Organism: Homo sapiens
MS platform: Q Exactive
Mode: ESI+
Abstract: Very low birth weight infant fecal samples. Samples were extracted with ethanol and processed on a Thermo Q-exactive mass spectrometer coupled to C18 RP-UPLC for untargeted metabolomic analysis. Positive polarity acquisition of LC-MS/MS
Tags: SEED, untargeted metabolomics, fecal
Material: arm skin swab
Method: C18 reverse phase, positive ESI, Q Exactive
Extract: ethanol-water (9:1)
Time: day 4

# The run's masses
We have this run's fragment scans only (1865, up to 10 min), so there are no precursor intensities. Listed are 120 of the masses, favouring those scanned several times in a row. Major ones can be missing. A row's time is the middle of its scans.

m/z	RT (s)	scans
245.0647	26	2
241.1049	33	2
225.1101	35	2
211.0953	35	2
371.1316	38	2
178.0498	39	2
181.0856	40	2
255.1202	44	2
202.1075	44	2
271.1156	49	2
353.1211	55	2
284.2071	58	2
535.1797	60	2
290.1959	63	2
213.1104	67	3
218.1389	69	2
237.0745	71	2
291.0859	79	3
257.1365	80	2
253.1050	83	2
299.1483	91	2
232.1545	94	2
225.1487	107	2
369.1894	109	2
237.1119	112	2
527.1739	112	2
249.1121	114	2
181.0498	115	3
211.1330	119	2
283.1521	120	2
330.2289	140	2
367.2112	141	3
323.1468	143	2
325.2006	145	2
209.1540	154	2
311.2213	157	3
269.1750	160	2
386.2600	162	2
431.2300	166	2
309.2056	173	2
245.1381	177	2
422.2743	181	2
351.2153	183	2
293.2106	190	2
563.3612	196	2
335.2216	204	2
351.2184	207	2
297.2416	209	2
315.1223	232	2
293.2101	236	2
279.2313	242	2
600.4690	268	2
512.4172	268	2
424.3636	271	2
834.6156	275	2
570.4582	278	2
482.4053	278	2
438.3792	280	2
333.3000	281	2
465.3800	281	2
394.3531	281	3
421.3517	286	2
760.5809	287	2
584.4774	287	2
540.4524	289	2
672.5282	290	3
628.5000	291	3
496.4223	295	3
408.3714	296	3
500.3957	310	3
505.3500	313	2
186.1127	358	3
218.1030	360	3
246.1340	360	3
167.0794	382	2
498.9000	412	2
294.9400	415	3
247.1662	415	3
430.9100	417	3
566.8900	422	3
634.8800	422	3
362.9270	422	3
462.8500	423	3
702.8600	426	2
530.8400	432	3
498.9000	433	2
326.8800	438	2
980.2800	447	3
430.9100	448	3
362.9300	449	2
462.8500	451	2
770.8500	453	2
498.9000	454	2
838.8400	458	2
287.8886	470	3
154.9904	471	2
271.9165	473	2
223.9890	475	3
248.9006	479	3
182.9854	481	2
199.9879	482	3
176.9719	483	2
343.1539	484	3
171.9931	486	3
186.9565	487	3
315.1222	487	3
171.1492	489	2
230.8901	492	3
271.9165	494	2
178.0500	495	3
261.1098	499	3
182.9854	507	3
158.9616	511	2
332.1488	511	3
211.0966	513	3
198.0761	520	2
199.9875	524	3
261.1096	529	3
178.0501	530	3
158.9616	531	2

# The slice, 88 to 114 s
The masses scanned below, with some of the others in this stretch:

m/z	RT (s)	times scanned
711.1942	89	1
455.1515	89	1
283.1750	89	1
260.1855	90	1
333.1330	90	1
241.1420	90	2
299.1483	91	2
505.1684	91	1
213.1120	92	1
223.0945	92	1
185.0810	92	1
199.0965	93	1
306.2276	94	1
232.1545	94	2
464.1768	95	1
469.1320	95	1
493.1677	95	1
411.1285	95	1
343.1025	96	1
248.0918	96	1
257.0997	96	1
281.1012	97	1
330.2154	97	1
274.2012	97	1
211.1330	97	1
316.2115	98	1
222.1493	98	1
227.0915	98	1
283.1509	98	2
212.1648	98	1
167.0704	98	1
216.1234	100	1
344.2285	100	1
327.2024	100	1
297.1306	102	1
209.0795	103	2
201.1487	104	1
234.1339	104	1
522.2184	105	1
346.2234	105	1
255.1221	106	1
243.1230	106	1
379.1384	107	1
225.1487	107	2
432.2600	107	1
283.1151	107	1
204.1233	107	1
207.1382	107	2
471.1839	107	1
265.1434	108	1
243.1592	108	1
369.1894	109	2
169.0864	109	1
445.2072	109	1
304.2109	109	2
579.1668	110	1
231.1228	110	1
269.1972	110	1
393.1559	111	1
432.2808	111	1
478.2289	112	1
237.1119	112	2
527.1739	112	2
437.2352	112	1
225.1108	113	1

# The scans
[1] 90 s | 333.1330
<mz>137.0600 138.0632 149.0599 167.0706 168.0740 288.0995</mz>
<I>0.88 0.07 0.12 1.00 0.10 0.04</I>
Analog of Epiafzelechin Trimethyl Ether (COc1ccc(C2Oc3cc(OC)cc(OC)c3CC2O)cc1); mass difference +15.9949, +O. So [M+H]+ of C18H20O6. Treat the relationship as a lead only.
Annotated peaks:
167.0706 = C9H11O3+
137.0600 = C8H9O2+

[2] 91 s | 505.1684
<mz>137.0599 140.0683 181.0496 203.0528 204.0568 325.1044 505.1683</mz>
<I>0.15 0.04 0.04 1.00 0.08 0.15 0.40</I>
Tentative: Hovetrichoside A (C23H30O11, [M+Na]+), COc1cc(C(CO)C(OC2OC(CO)C(O)C(O)C2O)c2ccc(O)c(OC)c2)ccc1O, or a close isomer. (Phenylpropanoids and polyketides / Stilbenes).
Annotated peaks:
505.1683 = precursor
325.1044 = C17H18NaO5+
203.0528 = C6H12NaO6+
137.0599 = C8H9O2+

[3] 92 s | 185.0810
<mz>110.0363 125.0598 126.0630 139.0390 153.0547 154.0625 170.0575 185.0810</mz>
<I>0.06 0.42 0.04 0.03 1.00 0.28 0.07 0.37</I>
3,4,5-Trimethoxyphenol, C9H12O4, [M+H]+, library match (level 2). SMILES COc1cc(O)cc(OC)c1OC. Belongs to Benzenoids / Phenols.
Annotated peaks:
185.0810 = precursor
154.0625 = C8H10O3+•
153.0547 = C8H9O3+
139.0390 = C7H7O3+
125.0598 = C7H9O2+

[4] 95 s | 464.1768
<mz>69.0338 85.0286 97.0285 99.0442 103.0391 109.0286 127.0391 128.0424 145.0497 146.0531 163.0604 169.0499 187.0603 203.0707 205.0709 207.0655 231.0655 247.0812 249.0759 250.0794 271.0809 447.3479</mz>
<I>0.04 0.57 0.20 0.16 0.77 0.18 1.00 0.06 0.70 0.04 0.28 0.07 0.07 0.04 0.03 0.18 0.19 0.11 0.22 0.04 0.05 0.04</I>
Tentatively COc1cc(OC2OC(COC(=O)CC(C)(O)CC(=O)O)C(O)C(O)C2O)ccc1O or a related isomer (C19H26O12, [M+NH4]+). Estimated probability 0.51.
Chance of each structure for C19H26O12 [M+NH4]+:
COc1cc(OC2OC(COC(=O)CC(C)(O)CC(=O)O)C(O)C(O)C2O)ccc1O, p=28%
none of these, p=72%
Annotated peaks:
271.0809 = C12H15O7+
249.0759 = C13H13O5+
247.0812 = C10H15O7+
231.0655 = C13H11O4+
207.0655 = C11H11O4+
187.0603 = C8H11O5+
169.0499 = C8H9O4+
163.0604 = C6H11O5+
145.0497 = C6H9O4+
127.0391 = C6H7O3+
109.0286 = C6H5O2+
103.0391 = C4H7O3+
99.0442 = C5H7O2+
97.0285 = C5H5O2+
85.0286 = C4H5O2+

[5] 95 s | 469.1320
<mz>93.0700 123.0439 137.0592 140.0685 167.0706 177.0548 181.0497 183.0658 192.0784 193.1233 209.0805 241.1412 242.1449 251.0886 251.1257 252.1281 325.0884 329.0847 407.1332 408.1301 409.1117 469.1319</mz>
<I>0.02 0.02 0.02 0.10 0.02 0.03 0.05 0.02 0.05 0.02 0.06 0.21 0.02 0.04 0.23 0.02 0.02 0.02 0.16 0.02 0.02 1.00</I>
Appears at about the same time as scan 4, and together they fit one molecule, C19H26O12, as [M+NH4]+ there and [M+Na]+ here. Tentatively COc1cc(OC2OC(COC(=O)CC(C)(O)CC(=O)O)C(O)C(O)C2O)ccc1O or a related isomer (C19H26O12, [M+Na]+). Estimated probability 0.51.
Chance of each structure for C19H26O12 [M+Na]+:
COc1cc(OC2OC(COC(=O)CC(C)(O)CC(=O)O)C(O)C(O)C2O)ccc1O, p=41%
none of these, p=59%
Annotated peaks:
469.1319 = precursor
409.1117 = C17H22NaO10+
407.1332 = C18H24NaO9+
329.0847 = C12H18NaO9+
325.0884 = C13H18NaO8+
251.1257 = C12H20NaO4+
251.0886 = C11H16NaO5+
241.1412 = C11H22NaO4+
209.0805 = C11H13O4+
193.1233 = C12H17O2+
192.0784 = C11H12O3+•
183.0658 = C9H11O4+
181.0497 = C9H9O4+
177.0548 = C10H9O3+
167.0706 = C9H11O3+
137.0592 = C8H9O2+
123.0439 = C7H7O2+
93.0700 = C7H9+

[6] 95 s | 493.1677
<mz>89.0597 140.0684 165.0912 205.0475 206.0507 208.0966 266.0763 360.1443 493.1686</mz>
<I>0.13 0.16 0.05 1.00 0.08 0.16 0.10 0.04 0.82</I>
Likely formula C22H30O11 ([M+Na]+, ion C22H30NaO11+). This scan alone may not settle the call. Estimated probability 0.90.
Chance of each structure for C22H30O11 [M+Na]+:
COc1cc(C(O)C(CO)Oc2c(OC)cc(C(O)C(O)CO)cc2OC)cc(OC)c1O (in silico), p=16%
none of these, p=84%
Annotated peaks:
493.1686 = precursor
266.0763 = C11H15NaO6+•
205.0475 = C9H10NaO4+
165.0912 = C10H13O2+
89.0597 = C4H9O2+

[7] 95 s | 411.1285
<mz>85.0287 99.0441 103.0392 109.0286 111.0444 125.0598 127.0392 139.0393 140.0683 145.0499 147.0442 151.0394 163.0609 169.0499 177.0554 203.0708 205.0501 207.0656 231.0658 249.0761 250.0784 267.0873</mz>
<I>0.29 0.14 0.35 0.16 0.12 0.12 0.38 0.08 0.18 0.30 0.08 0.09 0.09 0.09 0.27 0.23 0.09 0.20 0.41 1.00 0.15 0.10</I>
Comes out with scan 4, and the two masses fit one molecule, C19H26O12, as [M+NH4]+ there and [M+H-2H2O]+ here. The ion is then C19H23O10+.
Annotated peaks:
267.0873 = C13H15O6+
249.0761 = C13H13O5+
231.0658 = C13H11O4+
207.0656 = C11H11O4+
205.0501 = C11H9O4+
203.0708 = C12H11O3+
177.0554 = C10H9O3+
169.0499 = C8H9O4+
163.0609 = C6H11O5+
151.0394 = C8H7O3+
147.0442 = C9H7O2+
145.0499 = C6H9O4+
139.0393 = C7H7O3+
127.0392 = C6H7O3+
125.0598 = C7H9O2+
111.0444 = C6H7O2+
109.0286 = C6H5O2+
103.0392 = C4H7O3+
99.0441 = C5H7O2+
85.0287 = C4H5O2+

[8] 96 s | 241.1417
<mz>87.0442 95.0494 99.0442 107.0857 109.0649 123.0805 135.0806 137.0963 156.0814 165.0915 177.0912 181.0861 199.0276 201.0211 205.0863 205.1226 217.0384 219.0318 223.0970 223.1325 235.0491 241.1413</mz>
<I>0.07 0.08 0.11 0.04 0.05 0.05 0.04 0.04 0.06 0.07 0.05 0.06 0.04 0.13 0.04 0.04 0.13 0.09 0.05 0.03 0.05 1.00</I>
By mass alone: 107.0857 C8H11+, 87.0442 C4H7O2+.

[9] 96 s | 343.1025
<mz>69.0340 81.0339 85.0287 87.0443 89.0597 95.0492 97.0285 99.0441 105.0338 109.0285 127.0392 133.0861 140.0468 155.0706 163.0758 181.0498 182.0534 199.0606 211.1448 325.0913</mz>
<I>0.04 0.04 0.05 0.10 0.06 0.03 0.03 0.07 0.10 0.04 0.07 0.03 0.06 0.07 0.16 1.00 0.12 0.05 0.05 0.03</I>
Tentatively COc1cc(C(=O)OCC2OC(O)C(O)C(O)C2O)cc(OC)c1O or a related isomer (C15H20O10, [M+H-H2O]+). Estimated probability 0.55. Likely class: Tannins.
Annotated peaks:
199.0606 = C9H11O5+
181.0498 = C9H9O4+
163.0758 = C10H11O2+
155.0706 = C8H11O3+
127.0392 = C6H7O3+
105.0338 = C7H5O+
99.0441 = C5H7O2+
89.0597 = C4H9O2+
87.0443 = C4H7O2+
85.0287 = C4H5O2+
81.0339 = C5H5O+

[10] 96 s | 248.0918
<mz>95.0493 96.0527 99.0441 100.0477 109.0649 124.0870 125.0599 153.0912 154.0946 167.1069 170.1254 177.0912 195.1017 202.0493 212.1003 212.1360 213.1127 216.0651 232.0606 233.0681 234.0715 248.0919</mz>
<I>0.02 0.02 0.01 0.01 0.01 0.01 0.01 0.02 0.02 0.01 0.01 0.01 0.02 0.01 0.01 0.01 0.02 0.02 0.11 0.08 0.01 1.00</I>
Likely formula C13H13NO4 ([M+H]+, ion C13H14NO4+). Estimated probability 0.98.
Annotated peaks:
248.0919 = precursor
233.0681 = C12H11NO4+•
232.0606 = C12H10NO4+
216.0651 = C12H10NO3+
202.0493 = C11H8NO3+
177.0912 = C11H13O2+
125.0599 = C7H9O2+
109.0649 = C7H9O+
99.0441 = C5H7O2+
95.0493 = C6H7O+

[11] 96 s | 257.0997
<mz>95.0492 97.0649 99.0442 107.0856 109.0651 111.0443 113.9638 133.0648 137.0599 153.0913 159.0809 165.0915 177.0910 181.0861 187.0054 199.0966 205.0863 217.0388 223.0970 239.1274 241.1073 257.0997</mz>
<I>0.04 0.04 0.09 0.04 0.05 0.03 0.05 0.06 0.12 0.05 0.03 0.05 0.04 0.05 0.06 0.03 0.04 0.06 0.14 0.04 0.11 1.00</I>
By mass alone: 107.0856 C8H11+.

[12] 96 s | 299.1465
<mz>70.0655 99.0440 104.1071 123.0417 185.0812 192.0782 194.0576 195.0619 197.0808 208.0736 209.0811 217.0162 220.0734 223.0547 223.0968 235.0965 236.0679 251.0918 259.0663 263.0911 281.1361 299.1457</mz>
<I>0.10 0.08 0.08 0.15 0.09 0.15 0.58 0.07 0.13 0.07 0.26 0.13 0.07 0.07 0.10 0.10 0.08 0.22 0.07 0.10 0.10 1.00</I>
Neutral losses: H2O to 281.1361. By mass alone: 104.1071 C5H14NO+, 70.0655 C4H8N+.

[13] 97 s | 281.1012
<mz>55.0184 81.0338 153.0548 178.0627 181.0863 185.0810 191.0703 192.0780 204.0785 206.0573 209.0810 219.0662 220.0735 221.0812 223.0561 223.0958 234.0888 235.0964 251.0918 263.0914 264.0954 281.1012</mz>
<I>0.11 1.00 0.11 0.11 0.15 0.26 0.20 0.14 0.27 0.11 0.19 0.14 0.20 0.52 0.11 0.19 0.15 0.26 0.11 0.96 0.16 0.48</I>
Ion formula C14H17O6+; adduct and structure open. Estimated probability 0.99.
Annotated peaks:
281.1012 = precursor
263.0914 = C14H15O5+
251.0918 = C13H15O5+
235.0964 = C13H15O4+
234.0888 = C13H14O4+•
223.0958 = C12H15O4+
221.0812 = C12H13O4+
220.0735 = C12H12O4+•
219.0662 = C12H11O4+
209.0810 = C11H13O4+
206.0573 = C11H10O4+•
204.0785 = C12H12O3+•
192.0780 = C11H12O3+•
191.0703 = C11H11O3+
185.0810 = C9H13O4+
181.0863 = C10H13O3+
178.0627 = C10H10O3+•
153.0548 = C8H9O3+
81.0338 = C5H5O+
55.0184 = C3H3O+

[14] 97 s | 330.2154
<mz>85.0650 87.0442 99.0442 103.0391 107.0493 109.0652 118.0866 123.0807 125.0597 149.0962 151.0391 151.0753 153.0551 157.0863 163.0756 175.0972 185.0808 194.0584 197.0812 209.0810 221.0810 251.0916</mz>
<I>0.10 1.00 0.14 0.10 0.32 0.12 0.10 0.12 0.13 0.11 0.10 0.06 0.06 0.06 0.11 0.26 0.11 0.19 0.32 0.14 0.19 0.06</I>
By mass alone: 118.0866 C5H12NO2+, 103.0391 C4H7O3+, 87.0442 C4H7O2+.

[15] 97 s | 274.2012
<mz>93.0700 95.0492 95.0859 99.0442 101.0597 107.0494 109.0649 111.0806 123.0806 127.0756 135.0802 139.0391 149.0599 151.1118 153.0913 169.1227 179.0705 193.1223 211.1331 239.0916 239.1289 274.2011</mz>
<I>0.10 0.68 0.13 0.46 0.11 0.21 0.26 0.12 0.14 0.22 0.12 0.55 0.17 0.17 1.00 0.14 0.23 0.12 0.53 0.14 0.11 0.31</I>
Best ion formula, uncertain: C14H28NO4+. This scan alone may not settle the call. Estimated probability 0.83.
Annotated peaks:
274.2011 = precursor
211.1331 = C12H19O3+
193.1223 = C12H17O2+
169.1227 = C10H17O2+
149.0599 = C9H9O2+
139.0391 = C7H7O3+
135.0802 = C9H11O+
127.0756 = C7H11O2+
111.0806 = C7H11O+
109.0649 = C7H9O+
107.0494 = C7H7O+
101.0597 = C5H9O2+
99.0442 = C5H7O2+
95.0859 = C7H11+
95.0492 = C6H7O+
93.0700 = C7H9+

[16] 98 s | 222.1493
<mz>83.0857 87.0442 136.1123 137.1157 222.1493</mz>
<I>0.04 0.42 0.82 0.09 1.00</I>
Ion formula C13H20NO2+; adduct and structure open. Estimated probability 1.00.
Annotated peaks:
222.1493 = precursor
136.1123 = C9H14N+
87.0442 = C4H7O2+
83.0857 = C6H11+

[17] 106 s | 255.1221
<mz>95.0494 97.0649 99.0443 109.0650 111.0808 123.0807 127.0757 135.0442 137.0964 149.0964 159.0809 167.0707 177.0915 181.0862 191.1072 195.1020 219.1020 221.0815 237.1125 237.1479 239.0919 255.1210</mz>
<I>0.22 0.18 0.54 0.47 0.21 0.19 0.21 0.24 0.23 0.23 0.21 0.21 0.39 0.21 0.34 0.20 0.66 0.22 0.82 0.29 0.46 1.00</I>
Ion formula C13H19O5+; adduct and structure open. Estimated probability 1.00.
Annotated peaks:
255.1210 = precursor
239.0919 = C12H15O5+
237.1125 = C13H17O4+
221.0815 = C12H13O4+
219.1020 = C13H15O3+
195.1020 = C11H15O3+
191.1072 = C12H15O2+
181.0862 = C10H13O3+
177.0915 = C11H13O2+
167.0707 = C9H11O3+
159.0809 = C11H11O+
149.0964 = C10H13O+
137.0964 = C9H13O+
135.0442 = C8H7O2+
127.0757 = C7H11O2+
111.0808 = C7H11O+
109.0650 = C7H9O+
99.0443 = C5H7O2+
97.0649 = C6H9O+
95.0494 = C6H7O+

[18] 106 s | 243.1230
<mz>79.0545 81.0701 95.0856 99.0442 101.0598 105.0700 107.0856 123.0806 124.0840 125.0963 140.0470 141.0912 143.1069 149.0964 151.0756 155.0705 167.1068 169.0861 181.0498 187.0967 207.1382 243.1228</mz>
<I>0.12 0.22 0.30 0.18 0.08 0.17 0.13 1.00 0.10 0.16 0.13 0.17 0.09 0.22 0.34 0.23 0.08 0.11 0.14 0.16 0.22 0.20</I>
Ion formula C12H19O5+; adduct and structure open. Estimated probability 0.99.
Annotated peaks:
243.1228 = precursor
187.0967 = C9H15O4+
181.0498 = C9H9O4+
169.0861 = C9H13O3+
167.1068 = C10H15O2+
155.0705 = C8H11O3+
151.0756 = C9H11O2+
149.0964 = C10H13O+
143.1069 = C8H15O2+
141.0912 = C8H13O2+
140.0470 = C7H8O3+•
125.0963 = C8H13O+
107.0856 = C8H11+
105.0700 = C8H9+
101.0598 = C5H9O2+
99.0442 = C5H7O2+
95.0856 = C7H11+
81.0701 = C6H9+
79.0545 = C6H7+

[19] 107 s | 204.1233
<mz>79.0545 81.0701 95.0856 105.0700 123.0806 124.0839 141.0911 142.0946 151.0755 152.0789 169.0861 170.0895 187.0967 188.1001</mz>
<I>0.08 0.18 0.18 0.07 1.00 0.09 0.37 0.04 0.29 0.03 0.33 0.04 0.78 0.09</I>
Ion formula C9H18NO4+; adduct and structure open. Estimated probability 1.00.
Annotated peaks:
187.0967 = C9H15O4+
169.0861 = C9H13O3+
151.0755 = C9H11O2+
141.0911 = C8H13O2+
105.0700 = C8H9+
95.0856 = C7H11+
81.0701 = C6H9+
79.0545 = C6H7+

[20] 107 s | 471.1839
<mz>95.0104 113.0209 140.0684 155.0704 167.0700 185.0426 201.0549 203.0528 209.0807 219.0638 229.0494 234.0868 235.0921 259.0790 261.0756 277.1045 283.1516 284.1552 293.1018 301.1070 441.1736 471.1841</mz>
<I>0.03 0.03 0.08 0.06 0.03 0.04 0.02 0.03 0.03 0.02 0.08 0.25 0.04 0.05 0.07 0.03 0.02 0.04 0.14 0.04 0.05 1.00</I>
Likely formula C20H32O11 ([M+Na]+, ion C20H32NaO11+). Estimated probability 1.00.
Chance of each structure for C20H32O11 [M+Na]+:
COc1cc(CCCO)cc(OC)c1OC(CO)COC1OC(CO)C(O)C(O)C1O (in silico), p=10%
COc1cc(OC(CO)COC2OC(CO)C(O)C(O)C2O)c(OC)cc1CCCO, p=8%
none of these, p=82%
Annotated peaks:
471.1841 = precursor
441.1736 = C19H30NaO10+
301.1070 = C17H17O5+
293.1018 = C13H18NaO6+
283.1516 = C13H24NaO5+
277.1045 = C13H18NaO5+
259.0790 = C9H16NaO7+
234.0868 = C11H15NaO4+•
229.0494 = C13H9O4+
219.0638 = C10H12NaO4+
209.0807 = C11H13O4+
203.0528 = C6H12NaO6+
201.0549 = C12H9O3+
185.0426 = C6H10NaO5+
167.0700 = C9H11O3+
155.0704 = C8H11O3+
113.0209 = C3H6NaO3+
95.0104 = C3H4NaO2+

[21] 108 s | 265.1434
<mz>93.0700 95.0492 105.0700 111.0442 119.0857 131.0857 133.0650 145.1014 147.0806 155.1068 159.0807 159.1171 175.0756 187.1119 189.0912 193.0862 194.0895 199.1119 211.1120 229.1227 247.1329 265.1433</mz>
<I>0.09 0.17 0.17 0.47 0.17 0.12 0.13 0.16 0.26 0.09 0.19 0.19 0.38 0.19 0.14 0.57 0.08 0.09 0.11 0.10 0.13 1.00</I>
Ion formula C15H21O4+; adduct and structure open. Estimated probability 1.00.
Annotated peaks:
265.1433 = precursor
247.1329 = C15H19O3+
229.1227 = C15H17O2+
211.1120 = C15H15O+
199.1119 = C14H15O+
193.0862 = C11H13O3+
189.0912 = C12H13O2+
187.1119 = C13H15O+
175.0756 = C11H11O2+
159.1171 = C12H15+
159.0807 = C11H11O+
155.1068 = C9H15O2+
147.0806 = C10H11O+
145.1014 = C11H13+
133.0650 = C9H9O+
131.0857 = C10H11+
119.0857 = C9H11+
111.0442 = C6H7O2+
105.0700 = C8H9+
95.0492 = C6H7O+
93.0700 = C7H9+

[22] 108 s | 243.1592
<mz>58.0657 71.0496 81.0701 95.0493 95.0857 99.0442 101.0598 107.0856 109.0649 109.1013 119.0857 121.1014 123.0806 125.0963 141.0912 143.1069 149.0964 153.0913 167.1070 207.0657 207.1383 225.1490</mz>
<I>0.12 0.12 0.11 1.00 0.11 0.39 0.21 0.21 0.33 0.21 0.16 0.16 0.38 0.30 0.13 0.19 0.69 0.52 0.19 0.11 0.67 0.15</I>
Likely formula C13H22O4 ([M+H]+, ion C13H23O4+). Estimated probability 0.94.
Annotated peaks:
225.1490 = C13H21O3+
207.1383 = C13H19O2+
167.1070 = C10H15O2+
153.0913 = C9H13O2+
149.0964 = C10H13O+
143.1069 = C8H15O2+
141.0912 = C8H13O2+
125.0963 = C8H13O+
121.1014 = C9H13+
119.0857 = C9H11+
109.1013 = C8H13+
109.0649 = C7H9O+
107.0856 = C8H11+
101.0598 = C5H9O2+
99.0442 = C5H7O2+
95.0857 = C7H11+
95.0493 = C6H7O+
81.0701 = C6H9+
71.0496 = C4H7O+

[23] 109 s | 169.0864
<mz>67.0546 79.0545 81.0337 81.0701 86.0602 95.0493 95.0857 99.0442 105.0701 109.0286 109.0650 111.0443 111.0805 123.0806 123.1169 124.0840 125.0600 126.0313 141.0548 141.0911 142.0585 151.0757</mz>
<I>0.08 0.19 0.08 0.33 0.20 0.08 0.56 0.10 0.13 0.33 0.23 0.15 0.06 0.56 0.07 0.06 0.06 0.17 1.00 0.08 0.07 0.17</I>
Ion formula C9H13O3+; adduct and structure open. Estimated probability 1.00.
Annotated peaks:
151.0757 = C9H11O2+
141.0911 = C8H13O2+
141.0548 = C7H9O3+
126.0313 = C6H6O3+•
125.0600 = C7H9O2+
111.0805 = C7H11O+
111.0443 = C6H7O2+
109.0650 = C7H9O+
109.0286 = C6H5O2+
105.0701 = C8H9+
99.0442 = C5H7O2+
95.0857 = C7H11+
95.0493 = C6H7O+
81.0701 = C6H9+
81.0337 = C5H5O+
79.0545 = C6H7+
67.0546 = C5H7+

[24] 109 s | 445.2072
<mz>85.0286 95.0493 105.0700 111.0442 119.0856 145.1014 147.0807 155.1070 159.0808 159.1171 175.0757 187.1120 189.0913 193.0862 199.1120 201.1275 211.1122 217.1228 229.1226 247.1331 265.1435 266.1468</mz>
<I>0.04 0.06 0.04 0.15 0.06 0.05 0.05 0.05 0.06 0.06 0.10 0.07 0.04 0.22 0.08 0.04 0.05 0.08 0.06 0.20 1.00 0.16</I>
C21H32O10, [M+H]+, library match (level 2). SMILES C1(OC2OC(CO)C(O)C(O)C2O)CC2(C)COC(C)(C1)C2(O)C=CC(C)=CC(=O)O A positional isomer or stereoisomer could give the same spectrum. Compound class: Lipids and lipid-like molecules > Prenol lipids.
Annotated peaks:
265.1435 = C15H21O4+
247.1331 = C15H19O3+
229.1226 = C15H17O2+
217.1228 = C14H17O2+
211.1122 = C15H15O+
201.1275 = C14H17O+
199.1120 = C14H15O+
193.0862 = C11H13O3+
189.0913 = C12H13O2+
187.1120 = C13H15O+
175.0757 = C11H11O2+
159.1171 = C12H15+
159.0808 = C11H11O+
147.0807 = C10H11O+
145.1014 = C11H13+
119.0856 = C9H11+
111.0442 = C6H7O2+
105.0700 = C8H9+
95.0493 = C6H7O+
85.0286 = C4H5O2+

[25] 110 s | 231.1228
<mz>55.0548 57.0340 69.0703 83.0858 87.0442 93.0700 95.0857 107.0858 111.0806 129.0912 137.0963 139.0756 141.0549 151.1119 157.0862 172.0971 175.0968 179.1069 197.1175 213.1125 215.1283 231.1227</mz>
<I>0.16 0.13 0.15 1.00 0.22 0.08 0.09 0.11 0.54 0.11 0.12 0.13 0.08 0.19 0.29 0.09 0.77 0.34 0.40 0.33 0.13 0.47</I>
Likely formula C11H18O5 ([M+H]+, ion C11H19O5+). Estimated probability 0.79.
Chance of each structure for C11H18O5 [M+H]+:
8-(oxiran-2-ylmethoxy)-8-oxooctanoic acid, O=C(O)CCCCCCC(=O)OCC1CO1, p=12%
none of these, p=88%
Annotated peaks:
231.1227 = precursor
213.1125 = C11H17O4+
175.0968 = C8H15O4+
157.0862 = C8H13O3+
151.1119 = C10H15O+
141.0549 = C7H9O3+
139.0756 = C8H11O2+
137.0963 = C9H13O+
129.0912 = C7H13O2+
111.0806 = C7H11O+
107.0858 = C8H11+
95.0857 = C7H11+
93.0700 = C7H9+
87.0442 = C4H7O2+
83.0858 = C6H11+
69.0703 = C5H9+
57.0340 = C3H5O+
55.0548 = C4H7+

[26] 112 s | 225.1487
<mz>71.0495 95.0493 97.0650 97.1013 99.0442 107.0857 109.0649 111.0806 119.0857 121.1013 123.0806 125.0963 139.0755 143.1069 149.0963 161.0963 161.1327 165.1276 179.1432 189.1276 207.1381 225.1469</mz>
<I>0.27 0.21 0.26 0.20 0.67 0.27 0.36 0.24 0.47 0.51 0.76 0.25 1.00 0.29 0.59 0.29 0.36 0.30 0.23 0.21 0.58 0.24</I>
Ion formula C13H21O3+; adduct and structure open. Estimated probability 1.00.
Annotated peaks:
225.1469 = precursor
207.1381 = C13H19O2+
189.1276 = C13H17O+
179.1432 = C12H19O+
165.1276 = C11H17O+
161.1327 = C12H17+
161.0963 = C11H13O+
149.0963 = C10H13O+
143.1069 = C8H15O2+
139.0755 = C8H11O2+
125.0963 = C8H13O+
121.1013 = C9H13+
119.0857 = C9H11+
111.0806 = C7H11O+
109.0649 = C7H9O+
107.0857 = C8H11+
99.0442 = C5H7O2+
97.1013 = C7H13+
97.0650 = C6H9O+
95.0493 = C6H7O+
71.0495 = C4H7O+

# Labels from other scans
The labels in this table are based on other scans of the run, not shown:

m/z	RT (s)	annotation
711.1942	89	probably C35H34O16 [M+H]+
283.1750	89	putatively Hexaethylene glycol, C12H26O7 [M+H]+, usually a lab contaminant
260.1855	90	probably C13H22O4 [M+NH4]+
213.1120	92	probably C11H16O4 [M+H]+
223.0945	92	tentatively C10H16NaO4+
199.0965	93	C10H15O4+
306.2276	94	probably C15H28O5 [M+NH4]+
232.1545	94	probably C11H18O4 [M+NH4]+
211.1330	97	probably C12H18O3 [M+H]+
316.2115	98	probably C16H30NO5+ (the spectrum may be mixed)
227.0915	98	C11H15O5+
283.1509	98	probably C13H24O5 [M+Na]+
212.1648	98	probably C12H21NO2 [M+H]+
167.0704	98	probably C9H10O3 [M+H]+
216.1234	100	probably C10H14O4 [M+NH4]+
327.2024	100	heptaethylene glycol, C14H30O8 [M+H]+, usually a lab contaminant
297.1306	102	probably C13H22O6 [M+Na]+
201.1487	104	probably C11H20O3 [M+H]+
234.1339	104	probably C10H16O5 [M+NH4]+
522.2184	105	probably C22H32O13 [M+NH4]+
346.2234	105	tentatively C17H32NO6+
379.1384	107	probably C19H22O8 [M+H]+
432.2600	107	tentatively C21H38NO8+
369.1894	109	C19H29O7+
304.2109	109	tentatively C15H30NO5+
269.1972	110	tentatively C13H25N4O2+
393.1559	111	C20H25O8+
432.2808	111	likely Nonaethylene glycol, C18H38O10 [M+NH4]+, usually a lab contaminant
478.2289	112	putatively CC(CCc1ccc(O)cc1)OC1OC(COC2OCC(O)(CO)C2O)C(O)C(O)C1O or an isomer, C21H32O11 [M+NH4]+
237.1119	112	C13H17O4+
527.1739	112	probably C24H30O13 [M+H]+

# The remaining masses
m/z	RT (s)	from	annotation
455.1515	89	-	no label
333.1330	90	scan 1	probably C18H20O6 [M+H]+
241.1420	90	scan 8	no label
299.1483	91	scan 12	no label
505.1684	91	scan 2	tentatively Hovetrichoside A or an isomer, C23H30O11 [M+Na]+
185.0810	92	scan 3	putatively 3,4,5-Trimethoxyphenol, C9H12O4 [M+H]+
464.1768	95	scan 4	tentatively COc1cc(OC2OC(COC(=O)CC(C)(O)CC(=O)O)C(O)C(O)C2O)ccc1O or an isomer, C19H26O12 [M+NH4]+
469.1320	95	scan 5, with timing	probably [M+Na]+ of the molecule that gives 464.1768 (C19H26O12)
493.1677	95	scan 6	probably C22H30O11 [M+Na]+
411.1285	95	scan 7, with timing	probably [M+H-2H2O]+ of the molecule that gives 464.1768 (C19H26O12)
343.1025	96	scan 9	tentatively COc1cc(C(=O)OCC2OC(O)C(O)C(O)C2O)cc(OC)c1O or an isomer, C15H20O10 [M+H-H2O]+
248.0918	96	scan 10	probably C13H13NO4 [M+H]+
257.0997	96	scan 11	no label
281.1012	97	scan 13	C14H17O6+
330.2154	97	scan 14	no label
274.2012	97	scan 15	tentatively C14H28NO4+
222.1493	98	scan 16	C13H20NO2+
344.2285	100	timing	probably [M+NH4]+ of the molecule that gives 327.2024 (heptaethylene glycol), usually a lab contaminant
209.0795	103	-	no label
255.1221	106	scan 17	C13H19O5+
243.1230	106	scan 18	C12H19O5+
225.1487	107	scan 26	C13H21O3+
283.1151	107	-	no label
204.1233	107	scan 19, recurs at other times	C9H18NO4+ (perhaps background, or a peak's tail)
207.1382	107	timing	probably [M+H-2H2O]+ of the molecule that gives 243.1592 (C13H22O4)
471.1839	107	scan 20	probably C20H32O11 [M+Na]+
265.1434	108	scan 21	C15H21O4+
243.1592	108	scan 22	probably C13H22O4 [M+H]+
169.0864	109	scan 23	C9H13O3+
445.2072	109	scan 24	putatively CC(C=CC1(O)C2(C)COC1(C)CC(OC1OC(CO)C(O)C(O)C1O)C2)=CC(=O)O or an isomer, C21H32O10 [M+H]+
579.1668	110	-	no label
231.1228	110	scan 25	probably C11H18O5 [M+H]+
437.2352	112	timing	probably [M+Na]+ of the molecule that gives 432.2808 (likely Nonaethylene glycol), usually a lab contaminant
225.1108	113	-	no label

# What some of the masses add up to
- At 95 s, 3 masses probably come from one molecule, tentatively COc1cc(OC2OC(COC(=O)CC(C)(O)CC(=O)O)C(O)C(O)C2O)ccc1O or an isomer (C19H26O12): 464.1768 [M+NH4]+, 469.1320 [M+Na]+ and 411.1285 [M+H-2H2O]+.
- At 100 s, 2 masses probably come from one molecule, heptaethylene glycol (C14H30O8), usually a lab contaminant: 327.2024 [M+H]+ and 344.2285 [M+NH4]+.
- At 108 s, 2 masses probably come from one molecule, C13H22O4: 243.1592 [M+H]+ and 207.1382 [M+H-2H2O]+.
- At 111 s, 2 masses probably come from one molecule, likely Nonaethylene glycol (C18H38O10), usually a lab contaminant: 432.2808 [M+NH4]+ and 437.2352 [M+Na]+.